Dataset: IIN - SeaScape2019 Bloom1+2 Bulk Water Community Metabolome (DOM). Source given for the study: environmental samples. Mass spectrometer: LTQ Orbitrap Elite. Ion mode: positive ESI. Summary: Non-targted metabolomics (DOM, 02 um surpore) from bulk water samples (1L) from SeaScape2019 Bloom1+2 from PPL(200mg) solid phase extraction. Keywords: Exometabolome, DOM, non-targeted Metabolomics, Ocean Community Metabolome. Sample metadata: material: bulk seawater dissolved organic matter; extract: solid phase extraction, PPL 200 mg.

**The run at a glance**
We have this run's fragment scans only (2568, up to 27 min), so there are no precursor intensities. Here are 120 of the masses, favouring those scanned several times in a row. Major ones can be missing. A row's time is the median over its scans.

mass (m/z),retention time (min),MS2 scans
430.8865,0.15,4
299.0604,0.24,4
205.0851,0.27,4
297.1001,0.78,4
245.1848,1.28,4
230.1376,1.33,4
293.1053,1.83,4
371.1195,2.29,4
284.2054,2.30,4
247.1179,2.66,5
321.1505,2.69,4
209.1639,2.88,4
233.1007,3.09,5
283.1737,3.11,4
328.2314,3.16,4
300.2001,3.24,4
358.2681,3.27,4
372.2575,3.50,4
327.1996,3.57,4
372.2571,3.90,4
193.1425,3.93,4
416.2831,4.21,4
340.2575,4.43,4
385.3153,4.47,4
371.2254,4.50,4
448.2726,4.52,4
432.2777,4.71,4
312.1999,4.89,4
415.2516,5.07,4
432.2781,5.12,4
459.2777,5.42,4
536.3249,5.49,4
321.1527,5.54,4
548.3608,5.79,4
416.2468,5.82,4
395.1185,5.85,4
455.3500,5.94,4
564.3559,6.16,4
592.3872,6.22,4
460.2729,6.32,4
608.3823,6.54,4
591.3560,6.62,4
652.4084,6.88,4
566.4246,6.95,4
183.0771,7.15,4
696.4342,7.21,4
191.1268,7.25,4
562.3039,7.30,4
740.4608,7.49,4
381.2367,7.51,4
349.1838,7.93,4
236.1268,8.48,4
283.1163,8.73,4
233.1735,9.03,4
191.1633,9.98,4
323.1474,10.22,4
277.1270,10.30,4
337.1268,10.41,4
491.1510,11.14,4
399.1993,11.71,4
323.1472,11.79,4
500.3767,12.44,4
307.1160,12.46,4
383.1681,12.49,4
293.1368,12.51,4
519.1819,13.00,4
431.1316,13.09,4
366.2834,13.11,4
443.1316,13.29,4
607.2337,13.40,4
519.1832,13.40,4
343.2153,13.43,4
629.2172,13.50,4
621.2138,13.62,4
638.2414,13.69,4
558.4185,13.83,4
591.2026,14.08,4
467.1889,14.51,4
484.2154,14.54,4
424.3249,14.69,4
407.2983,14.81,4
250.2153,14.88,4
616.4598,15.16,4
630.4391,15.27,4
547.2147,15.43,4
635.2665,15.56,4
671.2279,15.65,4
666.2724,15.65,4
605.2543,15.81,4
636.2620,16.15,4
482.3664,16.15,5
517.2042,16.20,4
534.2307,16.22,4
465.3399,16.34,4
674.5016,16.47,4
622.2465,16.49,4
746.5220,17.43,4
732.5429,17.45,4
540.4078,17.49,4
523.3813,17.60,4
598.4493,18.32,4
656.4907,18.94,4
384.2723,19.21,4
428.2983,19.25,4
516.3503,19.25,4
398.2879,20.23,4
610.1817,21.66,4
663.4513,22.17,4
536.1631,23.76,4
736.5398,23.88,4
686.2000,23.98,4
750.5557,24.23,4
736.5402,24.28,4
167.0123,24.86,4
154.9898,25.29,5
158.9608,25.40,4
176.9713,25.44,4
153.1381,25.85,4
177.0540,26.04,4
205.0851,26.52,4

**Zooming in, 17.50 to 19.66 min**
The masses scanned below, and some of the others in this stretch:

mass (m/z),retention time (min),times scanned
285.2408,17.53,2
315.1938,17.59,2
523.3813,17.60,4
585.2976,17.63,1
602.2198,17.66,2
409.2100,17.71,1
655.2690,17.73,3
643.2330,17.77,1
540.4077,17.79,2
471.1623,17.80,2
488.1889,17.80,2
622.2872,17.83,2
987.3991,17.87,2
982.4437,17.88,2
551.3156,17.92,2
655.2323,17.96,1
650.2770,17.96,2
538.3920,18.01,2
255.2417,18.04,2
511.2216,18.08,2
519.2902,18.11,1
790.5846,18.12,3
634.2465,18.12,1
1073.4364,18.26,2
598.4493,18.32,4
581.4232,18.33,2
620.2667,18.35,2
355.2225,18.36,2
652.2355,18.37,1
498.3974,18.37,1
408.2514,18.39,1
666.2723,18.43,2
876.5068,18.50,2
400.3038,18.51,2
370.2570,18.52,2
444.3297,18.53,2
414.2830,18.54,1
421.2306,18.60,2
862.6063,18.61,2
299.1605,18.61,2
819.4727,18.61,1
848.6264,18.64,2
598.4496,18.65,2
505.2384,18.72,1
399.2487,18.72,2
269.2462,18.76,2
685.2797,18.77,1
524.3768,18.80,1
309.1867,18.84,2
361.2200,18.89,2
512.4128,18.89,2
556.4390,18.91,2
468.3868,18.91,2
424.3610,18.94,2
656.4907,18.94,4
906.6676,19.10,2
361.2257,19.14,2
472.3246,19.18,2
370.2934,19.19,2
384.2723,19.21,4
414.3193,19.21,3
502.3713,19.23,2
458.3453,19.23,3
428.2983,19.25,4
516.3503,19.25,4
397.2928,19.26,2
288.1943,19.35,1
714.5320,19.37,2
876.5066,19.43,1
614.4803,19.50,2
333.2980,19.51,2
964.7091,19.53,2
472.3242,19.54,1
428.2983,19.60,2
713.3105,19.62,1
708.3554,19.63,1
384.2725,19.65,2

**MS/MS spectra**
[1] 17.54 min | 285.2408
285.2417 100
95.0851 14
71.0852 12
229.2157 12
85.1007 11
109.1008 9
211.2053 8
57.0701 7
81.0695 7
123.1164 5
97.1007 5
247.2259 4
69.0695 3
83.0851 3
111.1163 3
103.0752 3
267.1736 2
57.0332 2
The ion is C17H33O3+.
Annotated peaks: 57.0332 = C3H5O+; 57.0701 = C4H9+; 69.0695 = C5H9+; 71.0852 = C5H11+; 81.0695 = C6H9+; 83.0851 = C6H11+; 85.1007 = C6H13+; 95.0851 = C7H11+; 97.1007 = C7H13+; 103.0752 = C5H11O2+; 109.1008 = C8H13+; 111.1163 = C8H15+; 123.1164 = C9H15+; 211.2053 = C14H27O+ loss of C3H6O2; 229.2157 = C14H29O2+ loss of C3H4O; 247.2259 = C14H31O3+ loss of C3H2; 285.2417 = precursor

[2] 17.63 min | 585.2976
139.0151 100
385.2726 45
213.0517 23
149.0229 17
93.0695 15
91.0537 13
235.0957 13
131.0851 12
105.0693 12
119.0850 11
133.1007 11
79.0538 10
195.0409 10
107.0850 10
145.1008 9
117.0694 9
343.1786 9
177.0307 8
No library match. No formula scored well. Low-mass fragments fit 145.1008 C11H13+, 133.1007 C10H13+, 131.0851 C10H11+, 119.0850 C9H11+, 117.0694 C9H9+, 107.0850 C8H11+, 105.0693 C8H9+, 93.0695 C7H9+, 91.0537 C7H7+, 79.0538 C6H7+.

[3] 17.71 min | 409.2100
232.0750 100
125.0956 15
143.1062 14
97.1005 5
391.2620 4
Likely formula C24H25NO4 ([M+NH4]+, ion C24H29N2O4+). Class: Benzene and substituted derivatives.
Annotated peaks: 97.1005 = C7H13+; 125.0956 = C8H13O+; 143.1062 = C8H15O2+; 232.0750 = C16H10NO+

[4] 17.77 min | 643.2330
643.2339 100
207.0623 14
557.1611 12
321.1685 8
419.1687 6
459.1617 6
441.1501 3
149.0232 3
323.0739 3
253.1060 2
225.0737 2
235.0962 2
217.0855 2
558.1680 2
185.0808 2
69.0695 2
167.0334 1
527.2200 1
Best ion formula, uncertain: C31H40NaO13+.
Annotated peaks: 69.0695 = C5H9+; 149.0232 = C8H5O3+; 167.0334 = C8H7O4+; 185.0808 = C9H13O4+; 207.0623 = C9H12NaO4+; 217.0855 = C13H13O3+; 235.0962 = C13H15O4+; 253.1060 = C13H17O5+; 321.1685 = C18H25O5+; 419.1687 = C22H27O8+; 441.1501 = C22H26NaO8+; 459.1617 = C22H28NaO9+; 557.1611 = C26H30NaO12+ loss of C5H10O; 558.1680 = C26H31NaO12+•; 643.2339 = precursor

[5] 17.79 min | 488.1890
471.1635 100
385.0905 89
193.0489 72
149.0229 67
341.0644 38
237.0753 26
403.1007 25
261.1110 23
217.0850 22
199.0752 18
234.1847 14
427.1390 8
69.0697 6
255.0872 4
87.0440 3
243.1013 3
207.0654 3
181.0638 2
Likely formula C25H26O9 ([M+NH4]+, ion C25H30NO9+).
Annotated peaks: 69.0697 = C5H9+; 149.0229 = C8H5O3+; 193.0489 = C10H9O4+; 199.0752 = C13H11O2+; 217.0850 = C13H13O3+; 234.1847 = C15H24NO+; 237.0753 = C12H13O5+; 261.1110 = C15H17O4+; 341.0644 = C18H13O7+; 385.0905 = C20H17O8+; 403.1007 = C20H19O9+ loss of C5H11N; 427.1390 = C23H23O8+ loss of C2H7NO; 471.1635 = C25H27O9+ loss of NH3

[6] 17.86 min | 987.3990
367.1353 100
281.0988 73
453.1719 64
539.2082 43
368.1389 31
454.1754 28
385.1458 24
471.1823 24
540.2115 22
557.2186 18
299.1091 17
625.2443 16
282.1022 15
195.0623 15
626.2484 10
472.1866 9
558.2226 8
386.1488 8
Likely formula C44H68O23 ([M+Na]+, ion C44H68NaO23+). Class: Carboxylic acids and derivatives.
Annotated peaks: 195.0623 = C8H12NaO4+; 281.0988 = C12H18NaO6+; 299.1091 = C12H20NaO7+; 367.1353 = C16H24NaO8+; 385.1458 = C16H26NaO9+; 453.1719 = C20H30NaO10+; 471.1823 = C20H32NaO11+; 557.2186 = C24H38NaO13+; 625.2443 = C28H42NaO14+
Chance of each structure for C44H68O23 [M+Na]+: 22% CC(O)CC(=O)OC(C)CC(=O)OC(C)CC(=O)OC(C)CC(=O)OC(C)CC(=O)OC(C)CC(=O)OC(C)CC(=O)OC(C)CC(=O)OC(C)CC(=O)OC(C)CC(=O)OC(C)CC(=O)O (in silico); 78% other

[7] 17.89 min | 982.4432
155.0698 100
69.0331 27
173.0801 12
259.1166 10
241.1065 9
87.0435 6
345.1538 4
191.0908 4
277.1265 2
Elutes with scan 6, and the two masses fit one molecule, C44H68O23, as [M+Na]+ there and [M+NH4]+ here. The ion is then C44H72NO23+.
Annotated peaks: 69.0331 = C4H5O+; 87.0435 = C4H7O2+; 155.0698 = C8H11O3+; 173.0801 = C8H13O4+; 191.0908 = C8H15O5+; 241.1065 = C12H17O5+; 259.1166 = C12H19O6+; 345.1538 = C16H25O8+
Chance of each structure for C44H68O23 [M+NH4]+: 19% CC(O)CC(=O)OC(C)CC(=O)OC(C)CC(=O)OC(C)CC(=O)OC(C)CC(=O)OC(C)CC(=O)OC(C)CC(=O)OC(C)CC(=O)OC(C)CC(=O)OC(C)CC(=O)OC(C)CC(=O)O (in silico); 81% other

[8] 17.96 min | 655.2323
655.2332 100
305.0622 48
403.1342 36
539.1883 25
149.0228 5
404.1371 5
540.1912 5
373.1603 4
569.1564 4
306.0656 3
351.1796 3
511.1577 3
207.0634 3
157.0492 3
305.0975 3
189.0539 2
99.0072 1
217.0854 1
Likely formula C32H40O13 ([M+Na]+, ion C32H40NaO13+).
Annotated peaks: 149.0228 = C8H5O3+; 157.0492 = C7H9O4+; 305.0622 = C13H14NaO7+; 305.0975 = C14H18NaO6+; 351.1796 = C19H27O6+; 373.1603 = C19H26NaO6+; 403.1342 = C19H24NaO8+; 655.2332 = precursor

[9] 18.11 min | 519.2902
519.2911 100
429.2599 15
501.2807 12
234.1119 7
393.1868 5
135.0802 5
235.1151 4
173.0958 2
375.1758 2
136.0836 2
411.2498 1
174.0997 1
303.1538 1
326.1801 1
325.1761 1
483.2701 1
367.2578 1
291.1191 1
Likely formula C27H44O8 ([M+Na]+, ion C27H44NaO8+).
Annotated peaks: 135.0802 = C9H11O+; 173.0958 = C12H13O+; 291.1191 = C14H20NaO5+; 325.1761 = C19H26NaO3+; 375.1758 = C19H28NaO6+; 393.1868 = C19H30NaO7+; 411.2498 = C24H36NaO4+; 429.2599 = C24H38NaO5+ loss of C3H6O3; 501.2807 = C27H42NaO7+ loss of H2O; 519.2911 = precursor

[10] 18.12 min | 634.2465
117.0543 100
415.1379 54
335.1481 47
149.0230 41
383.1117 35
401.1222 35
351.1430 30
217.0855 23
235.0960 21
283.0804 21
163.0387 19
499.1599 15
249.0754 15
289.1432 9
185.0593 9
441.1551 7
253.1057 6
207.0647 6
Likely formula C31H36O13 ([M+NH4]+, ion C31H40NO13+).
Annotated peaks: 117.0543 = C5H9O3+; 149.0230 = C8H5O3+; 163.0387 = C9H7O3+; 185.0593 = C12H9O2+; 207.0647 = C11H11O4+; 217.0855 = C13H13O3+; 235.0960 = C13H15O4+; 249.0754 = C13H13O5+; 253.1057 = C13H17O5+; 283.0804 = C13H15O7+; 289.1432 = C17H21O4+; 335.1481 = C18H23O6+; 351.1430 = C18H23O7+; 383.1117 = C21H19O7+; 401.1222 = C21H21O8+; 415.1379 = C22H23O8+; 499.1599 = C26H27O10+

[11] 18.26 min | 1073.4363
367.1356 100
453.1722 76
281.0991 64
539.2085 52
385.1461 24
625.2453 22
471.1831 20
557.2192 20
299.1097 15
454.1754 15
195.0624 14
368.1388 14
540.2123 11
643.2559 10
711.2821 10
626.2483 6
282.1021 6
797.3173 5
Likely formula C48H74O25 ([M+Na]+, ion C48H74NaO25+). Class: Carboxylic acids and derivatives.
Annotated peaks: 195.0624 = C8H12NaO4+; 281.0991 = C12H18NaO6+; 299.1097 = C12H20NaO7+; 367.1356 = C16H24NaO8+; 385.1461 = C16H26NaO9+; 453.1722 = C20H30NaO10+
Chance of each structure for C48H74O25 [M+Na]+: 22% CC(O)CC(=O)OC(C)CC(=O)OC(C)CC(=O)OC(C)CC(=O)OC(C)CC(=O)OC(C)CC(=O)OC(C)CC(=O)OC(C)CC(=O)OC(C)CC(=O)OC(C)CC(=O)OC(C)CC(=O)OC(C)CC(=O)O (in silico); 78% other

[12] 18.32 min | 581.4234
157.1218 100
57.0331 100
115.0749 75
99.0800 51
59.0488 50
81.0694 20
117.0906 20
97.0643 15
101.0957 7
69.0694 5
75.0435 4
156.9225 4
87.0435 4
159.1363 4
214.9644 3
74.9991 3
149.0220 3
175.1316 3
The ion is C30H61O10+. Class: Organooxygen compounds.
Annotated peaks: 57.0331 = C3H5O+; 59.0488 = C3H7O+; 69.0694 = C5H9+; 81.0694 = C6H9+; 97.0643 = C6H9O+; 99.0800 = C6H11O+; 101.0957 = C6H13O+; 115.0749 = C6H11O2+; 117.0906 = C6H13O2+; 157.1218 = C9H17O2+

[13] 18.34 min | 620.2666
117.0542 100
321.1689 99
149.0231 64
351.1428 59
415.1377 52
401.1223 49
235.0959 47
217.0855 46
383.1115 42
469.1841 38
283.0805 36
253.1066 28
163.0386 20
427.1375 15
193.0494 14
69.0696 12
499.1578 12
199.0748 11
Likely formula C31H38O12 ([M+NH4]+, ion C31H42NO12+).
Annotated peaks: 69.0696 = C5H9+; 117.0542 = C5H9O3+; 149.0231 = C8H5O3+; 163.0386 = C9H7O3+; 193.0494 = C10H9O4+; 199.0748 = C13H11O2+; 217.0855 = C13H13O3+; 235.0959 = C13H15O4+; 253.1066 = C13H17O5+; 283.0805 = C13H15O7+; 321.1689 = C18H25O5+; 351.1428 = C18H23O7+; 383.1115 = C21H19O7+; 401.1223 = C21H21O8+; 415.1377 = C22H23O8+; 427.1375 = C23H23O8+; 469.1841 = C26H29O8+

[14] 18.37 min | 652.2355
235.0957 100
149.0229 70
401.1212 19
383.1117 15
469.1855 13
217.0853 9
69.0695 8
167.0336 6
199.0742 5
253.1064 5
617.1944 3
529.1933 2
Likely formula C34H34O12 ([M+NH4]+, ion C34H38NO12+). Class: Carboxylic acids and derivatives.
Annotated peaks: 69.0695 = C5H9+; 149.0229 = C8H5O3+; 167.0336 = C8H7O4+; 199.0742 = C13H11O2+; 217.0853 = C13H13O3+; 235.0957 = C13H15O4+; 253.1064 = C13H17O5+; 383.1117 = C21H19O7+; 401.1212 = C21H21O8+; 469.1855 = C26H29O8+

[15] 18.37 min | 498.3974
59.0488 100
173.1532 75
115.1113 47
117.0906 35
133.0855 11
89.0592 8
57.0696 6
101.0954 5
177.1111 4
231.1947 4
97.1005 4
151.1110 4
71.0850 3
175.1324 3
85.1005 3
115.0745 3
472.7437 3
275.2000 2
Likely formula C25H52O8 ([M+NH4]+, ion C25H56NO8+). Class: Organooxygen compounds.
Annotated peaks: 57.0696 = C4H9+; 59.0488 = C3H7O+; 89.0592 = C4H9O2+; 101.0954 = C6H13O+; 115.1113 = C7H15O+; 117.0906 = C6H13O2+; 133.0855 = C6H13O3+; 173.1532 = C10H21O2+; 177.1111 = C8H17O4+
Chance of each structure for C25H52O8 [M+NH4]+: 36% CCCCOCC(C)OCC(C)OCC(C)OCC(C)OCC(C)OCC(C)OCC(C)O; 7% CCCCOC(C)COC(C)COC(C)COC(C)COC(C)COC(C)COC(C)CO; 5% CCC(C)OCC(C)OCC(C)OCC(C)OCC(C)OCC(C)OCC(C)OCC(C)O; 4% CC(C)COC(C)COC(C)COC(C)COC(C)COC(C)COC(C)COC(C)CO; 48% other

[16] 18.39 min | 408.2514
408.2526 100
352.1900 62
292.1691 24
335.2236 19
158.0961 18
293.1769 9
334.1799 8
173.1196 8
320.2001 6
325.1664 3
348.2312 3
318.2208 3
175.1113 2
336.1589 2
The ion is C26H34NO3+.
Annotated peaks: 158.0961 = C11H12N+; 173.1196 = C12H15N+•; 292.1691 = C20H22NO+; 293.1769 = C20H23NO+•; 318.2208 = C23H28N+ loss of C3H6O3; 320.2001 = C22H26NO+ loss of C4H8O2; 334.1799 = C22H24NO2+ loss of C4H10O; 335.2236 = C23H29NO+•; 348.2312 = C24H30NO+ loss of C2H4O2; 352.1900 = C22H26NO3+ loss of C4H8; 408.2526 = precursor

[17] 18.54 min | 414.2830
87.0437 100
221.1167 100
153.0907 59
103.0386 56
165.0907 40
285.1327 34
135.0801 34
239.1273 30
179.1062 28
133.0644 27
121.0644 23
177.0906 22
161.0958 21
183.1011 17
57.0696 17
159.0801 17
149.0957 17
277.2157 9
The ion is C22H40NO6+.
Annotated peaks: 57.0696 = C4H9+; 87.0437 = C4H7O2+; 103.0386 = C4H7O3+; 121.0644 = C8H9O+; 133.0644 = C9H9O+; 135.0801 = C9H11O+; 149.0957 = C10H13O+; 153.0907 = C9H13O2+; 159.0801 = C11H11O+; 161.0958 = C11H13O+; 165.0907 = C10H13O2+; 177.0906 = C11H13O2+; 179.1062 = C11H15O2+; 183.1011 = C10H15O3+; 221.1167 = C13H17O3+; 239.1273 = C13H19O4+; 277.2157 = C18H29O2+; 285.1327 = C14H21O6+

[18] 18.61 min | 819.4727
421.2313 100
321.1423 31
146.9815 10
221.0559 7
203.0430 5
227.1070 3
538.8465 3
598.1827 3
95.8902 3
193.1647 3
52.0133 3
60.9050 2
The ion is C36H78NaO14P2+. Class: Organic phosphoric acids and derivatives.
Annotated peaks: 321.1423 = C12H27NaO6P+; 421.2313 = C18H39NaO7P+

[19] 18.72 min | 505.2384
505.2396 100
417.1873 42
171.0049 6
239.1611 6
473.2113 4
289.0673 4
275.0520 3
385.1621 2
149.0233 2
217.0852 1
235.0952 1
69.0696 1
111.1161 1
Likely formula C25H38O9 ([M+Na]+, ion C25H38NaO9+). Class: Benzene and substituted derivatives.
Annotated peaks: 149.0233 = C8H5O3+; 239.1611 = C12H24NaO3+; 275.0520 = C12H12NaO6+; 289.0673 = C13H14NaO6+; 417.1873 = C21H30NaO7+ loss of C4H8O2; 505.2396 = precursor

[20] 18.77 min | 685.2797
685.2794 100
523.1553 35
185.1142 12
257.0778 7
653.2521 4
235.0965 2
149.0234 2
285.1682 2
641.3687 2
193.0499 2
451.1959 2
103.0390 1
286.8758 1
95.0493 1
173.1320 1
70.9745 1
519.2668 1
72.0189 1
Best ion formula, uncertain: C34H46NaO13+.
Annotated peaks: 149.0234 = C8H5O3+; 185.1142 = C8H18NaO3+; 193.0499 = C10H9O4+; 235.0965 = C13H15O4+; 257.0778 = C13H14NaO4+; 285.1682 = C15H25O5+; 451.1959 = C23H31O9+; 523.1553 = C26H28NaO10+; 685.2794 = precursor

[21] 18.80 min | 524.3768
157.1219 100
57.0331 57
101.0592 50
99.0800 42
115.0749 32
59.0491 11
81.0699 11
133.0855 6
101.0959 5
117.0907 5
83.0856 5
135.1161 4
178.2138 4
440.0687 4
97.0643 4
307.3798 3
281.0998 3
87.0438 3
Likely formula C26H50O9 ([M+NH4]+, ion C26H54NO9+).
Annotated peaks: 57.0331 = C3H5O+; 59.0491 = C3H7O+; 81.0699 = C6H9+; 83.0856 = C6H11+; 99.0800 = C6H11O+; 101.0592 = C5H9O2+; 101.0959 = C6H13O+; 115.0749 = C6H11O2+; 117.0907 = C6H13O2+; 133.0855 = C6H13O3+; 135.1161 = C10H15+; 157.1219 = C9H17O2+
Chance of each structure for C26H50O9 [M+NH4]+: 11% C=CCOCC(C)OCC(C)OCC(C)OCC(C)OCC(C)OCC(C)OCC(C)OC(C)=O; 89% other

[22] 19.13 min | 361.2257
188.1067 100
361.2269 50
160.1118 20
Likely formula C24H28N2O ([M+H]+, ion C24H29N2O+).
Annotated peaks: 160.1118 = C11H14N+; 188.1067 = C12H14NO+; 361.2269 = precursor
Chance of each structure for C24H28N2O [M+H]+: 26% CN1C(=CC2C(=O)C(C)(C)c3ccccc3N2C)C(C)(C)c2ccccc21; 11% CN1C2=CC3(OC2C(C)(C)c2ccccc21)N(C)c1ccccc1C3(C)C; 5% CN(C)c1ccc(C=C2CCCC(=Cc3ccc(N(C)C)cc3)C2=O)cc1; 58% other

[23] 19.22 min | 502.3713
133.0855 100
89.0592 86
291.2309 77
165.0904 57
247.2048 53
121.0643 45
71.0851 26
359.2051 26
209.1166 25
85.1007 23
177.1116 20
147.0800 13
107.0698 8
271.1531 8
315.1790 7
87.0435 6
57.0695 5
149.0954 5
The ion is C27H52NO7+. Class: Benzene and substituted derivatives.
Annotated peaks: 57.0695 = C4H9+; 71.0851 = C5H11+; 85.1007 = C6H13+; 87.0435 = C4H7O2+; 107.0698 = C4H11O3+; 121.0643 = C8H9O+; 147.0800 = C10H11O+; 149.0954 = C10H13O+; 165.0904 = C10H13O2+; 209.1166 = C12H17O3+; 247.2048 = C17H27O+; 271.1531 = C14H23O5+; 315.1790 = C16H27O6+; 359.2051 = C18H31O7+

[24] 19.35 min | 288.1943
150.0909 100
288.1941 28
The ion is C18H26NO2+.
Annotated peaks: 150.0909 = C9H12NO+; 288.1941 = precursor

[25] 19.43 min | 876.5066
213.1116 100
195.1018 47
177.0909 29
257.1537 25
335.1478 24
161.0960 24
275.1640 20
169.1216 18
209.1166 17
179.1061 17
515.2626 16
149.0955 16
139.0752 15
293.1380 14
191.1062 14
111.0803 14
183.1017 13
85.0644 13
Likely pectenotoxin 2, CC1=CC(C)CC2(C)CCC(O2)C23CCC(C)(CC(O2)C2OC(C)(CC2=O)C(O)C2CCC4(CCCC(O4)C(C)C(=O)OC4CC(C5(O)OCCC(C)C5O)OC4C=C1)O2)O3 or a close isomer (C47H70O14, [M+NH4]+). Class: Macrolides and analogues.
Annotated peaks: 85.0644 = C5H9O+; 111.0803 = C7H11O+; 139.0752 = C8H11O2+; 149.0955 = C10H13O+; 161.0960 = C11H13O+; 169.1216 = C10H17O2+; 177.0909 = C11H13O2+; 179.1061 = C11H15O2+; 183.1017 = C10H15O3+; 191.1062 = C12H15O2+; 195.1018 = C11H15O3+; 209.1166 = C12H17O3+; 213.1116 = C11H17O4+; 257.1537 = C17H21O2+; 275.1640 = C17H23O3+; 293.1380 = C16H21O5+; 335.1478 = C18H23O6+; 515.2626 = C29H39O8+
Chance of each structure for C47H70O14 [M+NH4]+: 23% pectenotoxin 2, CC1=CC(C)CC2(C)CCC(O2)C23CCC(C)(CC(O2)C2OC(C)(CC2=O)C(O)C2CCC4(CCCC(O4)C(C)C(=O)OC4CC(C5(O)OCCC(C)C5O)OC4C=C1)O2)O3; 10% CC1=CC(C)CC2(C)CCC(O2)C23CCC(C)(CC(O2)C2OC(C)(CC2=O)C2OC4(CCCC(O4)C(C)C(=O)OC4CC(C5(O)OCCC(C)C5O)OC4C=C1)CCC2O)O3; 67% other

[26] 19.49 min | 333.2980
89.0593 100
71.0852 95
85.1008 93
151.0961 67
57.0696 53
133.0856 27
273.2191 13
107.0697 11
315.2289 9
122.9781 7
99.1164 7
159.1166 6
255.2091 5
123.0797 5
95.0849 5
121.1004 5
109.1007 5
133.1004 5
[M+H]+ of C19H40O4; a weak lead is 2-[2-(2-tridecoxyethoxy)ethoxy]ethanol, CCCCCCCCCCCCCOCCOCCOCCO or something close to it. Class: Organooxygen compounds.
Annotated peaks: 57.0696 = C4H9+; 71.0852 = C5H11+; 85.1008 = C6H13+; 95.0849 = C7H11+; 99.1164 = C7H15+; 107.0697 = C4H11O3+; 109.1007 = C8H13+; 121.1004 = C9H13+; 123.0797 = C8H11O+; 133.1004 = C10H13+; 151.0961 = C6H15O4+

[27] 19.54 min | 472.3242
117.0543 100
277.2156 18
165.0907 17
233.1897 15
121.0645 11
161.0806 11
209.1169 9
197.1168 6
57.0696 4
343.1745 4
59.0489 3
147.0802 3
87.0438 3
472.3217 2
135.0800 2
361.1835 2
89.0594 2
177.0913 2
Likely formula C25H42O7 ([M+NH4]+, ion C25H46NO7+). Class: Benzene and substituted derivatives.
Annotated peaks: 117.0543 = C5H9O3+; 121.0645 = C8H9O+; 161.0806 = C7H13O4+; 165.0907 = C10H13O2+; 197.1168 = C11H17O3+; 209.1169 = C12H17O3+; 233.1897 = C16H25O+; 277.2156 = C18H29O2+; 472.3217 = precursor
Chance of each structure for C25H42O7 [M+NH4]+: 21% COC(=O)COCCOCCOCCOCCOc1ccc(C(C)(C)CC(C)(C)C)cc1 (in silico); 4% CCCCCCCCc1ccc(OCCOCCOCCOCCOCC(=O)OC)cc1; 75% other

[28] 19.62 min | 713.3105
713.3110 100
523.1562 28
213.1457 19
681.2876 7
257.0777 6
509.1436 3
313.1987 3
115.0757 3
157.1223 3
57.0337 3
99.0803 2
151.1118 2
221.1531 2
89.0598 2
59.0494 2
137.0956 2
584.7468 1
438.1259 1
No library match. Candidate ion formulas, none certain: C36H50NaO13+, score 0.27. Low-mass fragments fit 157.1223 C9H17O2+, 151.1118 C10H15O+, 137.0956 C9H13O+, 99.0803 C6H11O+, 89.0598 C4H9O2+, 59.0494 C3H7O+, 57.0337 C3H5O+.

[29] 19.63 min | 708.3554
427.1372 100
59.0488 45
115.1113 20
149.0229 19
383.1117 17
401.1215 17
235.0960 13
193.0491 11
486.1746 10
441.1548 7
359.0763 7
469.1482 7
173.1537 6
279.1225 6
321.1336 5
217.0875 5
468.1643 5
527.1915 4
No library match. No formula scored well. Low-mass fragments fit 173.1537 C10H21O2+, 115.1113 C7H15O+, 59.0488 C3H7O+.

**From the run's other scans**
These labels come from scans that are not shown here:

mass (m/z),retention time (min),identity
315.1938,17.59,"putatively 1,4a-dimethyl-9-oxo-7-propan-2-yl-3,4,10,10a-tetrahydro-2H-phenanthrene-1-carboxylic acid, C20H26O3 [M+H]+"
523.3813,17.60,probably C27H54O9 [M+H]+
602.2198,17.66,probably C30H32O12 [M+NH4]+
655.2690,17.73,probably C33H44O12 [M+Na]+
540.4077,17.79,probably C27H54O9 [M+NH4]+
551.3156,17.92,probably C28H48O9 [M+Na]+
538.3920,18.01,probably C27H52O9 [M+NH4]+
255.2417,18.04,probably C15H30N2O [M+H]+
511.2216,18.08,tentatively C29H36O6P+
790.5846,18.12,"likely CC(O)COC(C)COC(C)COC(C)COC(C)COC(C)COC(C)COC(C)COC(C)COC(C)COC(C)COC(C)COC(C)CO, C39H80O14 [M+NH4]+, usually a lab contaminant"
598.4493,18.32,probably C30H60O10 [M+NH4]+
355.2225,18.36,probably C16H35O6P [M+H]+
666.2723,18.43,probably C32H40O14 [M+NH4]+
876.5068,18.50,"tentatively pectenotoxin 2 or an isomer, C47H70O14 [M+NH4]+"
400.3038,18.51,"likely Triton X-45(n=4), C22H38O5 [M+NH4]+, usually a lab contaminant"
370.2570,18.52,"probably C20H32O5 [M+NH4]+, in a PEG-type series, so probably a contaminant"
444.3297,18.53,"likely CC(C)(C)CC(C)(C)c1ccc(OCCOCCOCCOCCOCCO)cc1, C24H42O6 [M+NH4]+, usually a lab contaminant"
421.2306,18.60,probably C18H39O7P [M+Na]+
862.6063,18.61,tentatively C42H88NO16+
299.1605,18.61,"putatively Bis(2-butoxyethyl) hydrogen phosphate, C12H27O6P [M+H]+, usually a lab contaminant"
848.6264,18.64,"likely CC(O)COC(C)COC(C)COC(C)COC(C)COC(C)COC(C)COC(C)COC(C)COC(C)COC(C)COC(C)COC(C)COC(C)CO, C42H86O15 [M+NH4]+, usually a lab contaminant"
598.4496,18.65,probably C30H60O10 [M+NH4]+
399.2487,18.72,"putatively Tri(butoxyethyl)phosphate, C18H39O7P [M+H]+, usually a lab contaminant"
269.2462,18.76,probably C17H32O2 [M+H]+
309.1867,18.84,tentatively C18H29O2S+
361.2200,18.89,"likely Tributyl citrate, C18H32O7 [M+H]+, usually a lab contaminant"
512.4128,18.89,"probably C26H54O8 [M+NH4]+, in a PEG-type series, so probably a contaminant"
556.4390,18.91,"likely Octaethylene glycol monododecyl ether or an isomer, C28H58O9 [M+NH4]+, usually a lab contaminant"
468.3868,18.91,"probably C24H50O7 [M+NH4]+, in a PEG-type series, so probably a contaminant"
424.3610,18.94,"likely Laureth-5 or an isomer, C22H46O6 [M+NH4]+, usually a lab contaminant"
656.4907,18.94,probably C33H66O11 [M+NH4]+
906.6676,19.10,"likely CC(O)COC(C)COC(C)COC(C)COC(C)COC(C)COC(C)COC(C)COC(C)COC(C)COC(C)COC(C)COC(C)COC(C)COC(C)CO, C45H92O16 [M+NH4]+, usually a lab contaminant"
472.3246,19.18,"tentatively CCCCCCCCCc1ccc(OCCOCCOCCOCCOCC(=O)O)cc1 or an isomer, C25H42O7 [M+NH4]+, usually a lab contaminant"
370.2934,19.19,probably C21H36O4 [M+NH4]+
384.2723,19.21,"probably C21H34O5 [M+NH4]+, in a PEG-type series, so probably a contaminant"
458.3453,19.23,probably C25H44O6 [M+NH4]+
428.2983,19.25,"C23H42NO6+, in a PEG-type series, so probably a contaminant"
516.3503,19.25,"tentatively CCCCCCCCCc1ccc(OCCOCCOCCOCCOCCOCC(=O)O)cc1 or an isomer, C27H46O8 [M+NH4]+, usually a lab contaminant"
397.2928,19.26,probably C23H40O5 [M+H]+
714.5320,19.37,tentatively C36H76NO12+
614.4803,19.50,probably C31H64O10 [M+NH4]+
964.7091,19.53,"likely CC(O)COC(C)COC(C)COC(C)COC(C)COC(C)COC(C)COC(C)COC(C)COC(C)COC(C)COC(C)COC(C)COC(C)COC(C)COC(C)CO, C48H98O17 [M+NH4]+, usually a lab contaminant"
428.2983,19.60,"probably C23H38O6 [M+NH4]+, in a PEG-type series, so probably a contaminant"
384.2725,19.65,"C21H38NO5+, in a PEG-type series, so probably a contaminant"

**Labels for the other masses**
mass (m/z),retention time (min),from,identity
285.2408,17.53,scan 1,C17H33O3+
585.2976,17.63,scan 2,no label
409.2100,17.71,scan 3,probably C24H25NO4 [M+NH4]+
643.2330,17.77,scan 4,tentatively C31H40NaO13+
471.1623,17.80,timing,probably [M+H]+ of the molecule that gives 488.1889 (C25H26O9)
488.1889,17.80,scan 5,probably C25H26O9 [M+NH4]+
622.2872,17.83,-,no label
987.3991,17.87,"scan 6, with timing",probably [M+Na]+ of the molecule that gives 982.4437 (C44H68O23)
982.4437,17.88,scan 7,probably C44H68O23 [M+NH4]+
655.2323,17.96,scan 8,probably C32H40O13 [M+Na]+
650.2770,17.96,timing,probably [M+NH4]+ of the molecule that gives 655.2323 (C32H40O13)
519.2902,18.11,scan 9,probably C27H44O8 [M+Na]+
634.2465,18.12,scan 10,probably C31H36O13 [M+NH4]+
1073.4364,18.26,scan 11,probably C48H74O25 [M+Na]+
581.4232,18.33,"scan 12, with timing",probably [M+H]+ of the molecule that gives 598.4493 (C30H60O10)
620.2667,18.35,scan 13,probably C31H38O12 [M+NH4]+
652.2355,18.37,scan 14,probably C34H34O12 [M+NH4]+
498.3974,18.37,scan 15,probably C25H52O8 [M+NH4]+
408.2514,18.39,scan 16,C26H34NO3+
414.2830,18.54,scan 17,"C22H40NO6+, in a PEG-type series, so probably a contaminant"
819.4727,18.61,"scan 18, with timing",probably [2M+Na]+ of the molecule that gives 421.2306 (C18H39O7P)
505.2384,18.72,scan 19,probably C25H38O9 [M+Na]+
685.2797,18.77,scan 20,tentatively C34H46NaO13+
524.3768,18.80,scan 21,probably C26H50O9 [M+NH4]+
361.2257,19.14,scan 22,probably C24H28N2O [M+H]+
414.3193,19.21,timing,probably [M+NH4]+ of the molecule that gives 397.2928 (C23H40O5)
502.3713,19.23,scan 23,C27H52NO7+
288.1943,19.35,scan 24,C18H26NO2+
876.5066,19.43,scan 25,"likely pectenotoxin 2 or an isomer, C47H70O14 [M+NH4]+"
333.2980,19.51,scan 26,"tentatively 2-[2-(2-tridecoxyethoxy)ethoxy]ethanol or an isomer, C19H40O4 [M+H]+, usually a lab contaminant"
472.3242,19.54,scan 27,"probably C25H42O7 [M+NH4]+, in a PEG-type series, so probably a contaminant"
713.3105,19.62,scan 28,no label
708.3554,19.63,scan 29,no label

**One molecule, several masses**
- At 17.80 min, 2 masses probably come from one molecule, C25H26O9: 488.1889 [M+NH4]+ and 471.1623 [M+H]+.
- At 17.88 min, 2 masses probably come from one molecule, C44H68O23: 982.4437 [M+NH4]+ and 987.3991 [M+Na]+.
- At 17.96 min, 2 masses probably come from one molecule, C32H40O13: 655.2323 [M+Na]+ and 650.2770 [M+NH4]+.
- At 18.32 min, 2 masses probably come from one molecule, C30H60O10: 598.4493 [M+NH4]+ and 581.4232 [M+H]+.
- At 18.60 min, 2 masses probably come from one molecule, C18H39O7P: 421.2306 [M+Na]+ and 819.4727 [2M+Na]+.
- At 19.26 min, 2 masses probably come from one molecule, C23H40O5: 397.2928 [M+H]+ and 414.3193 [M+NH4]+.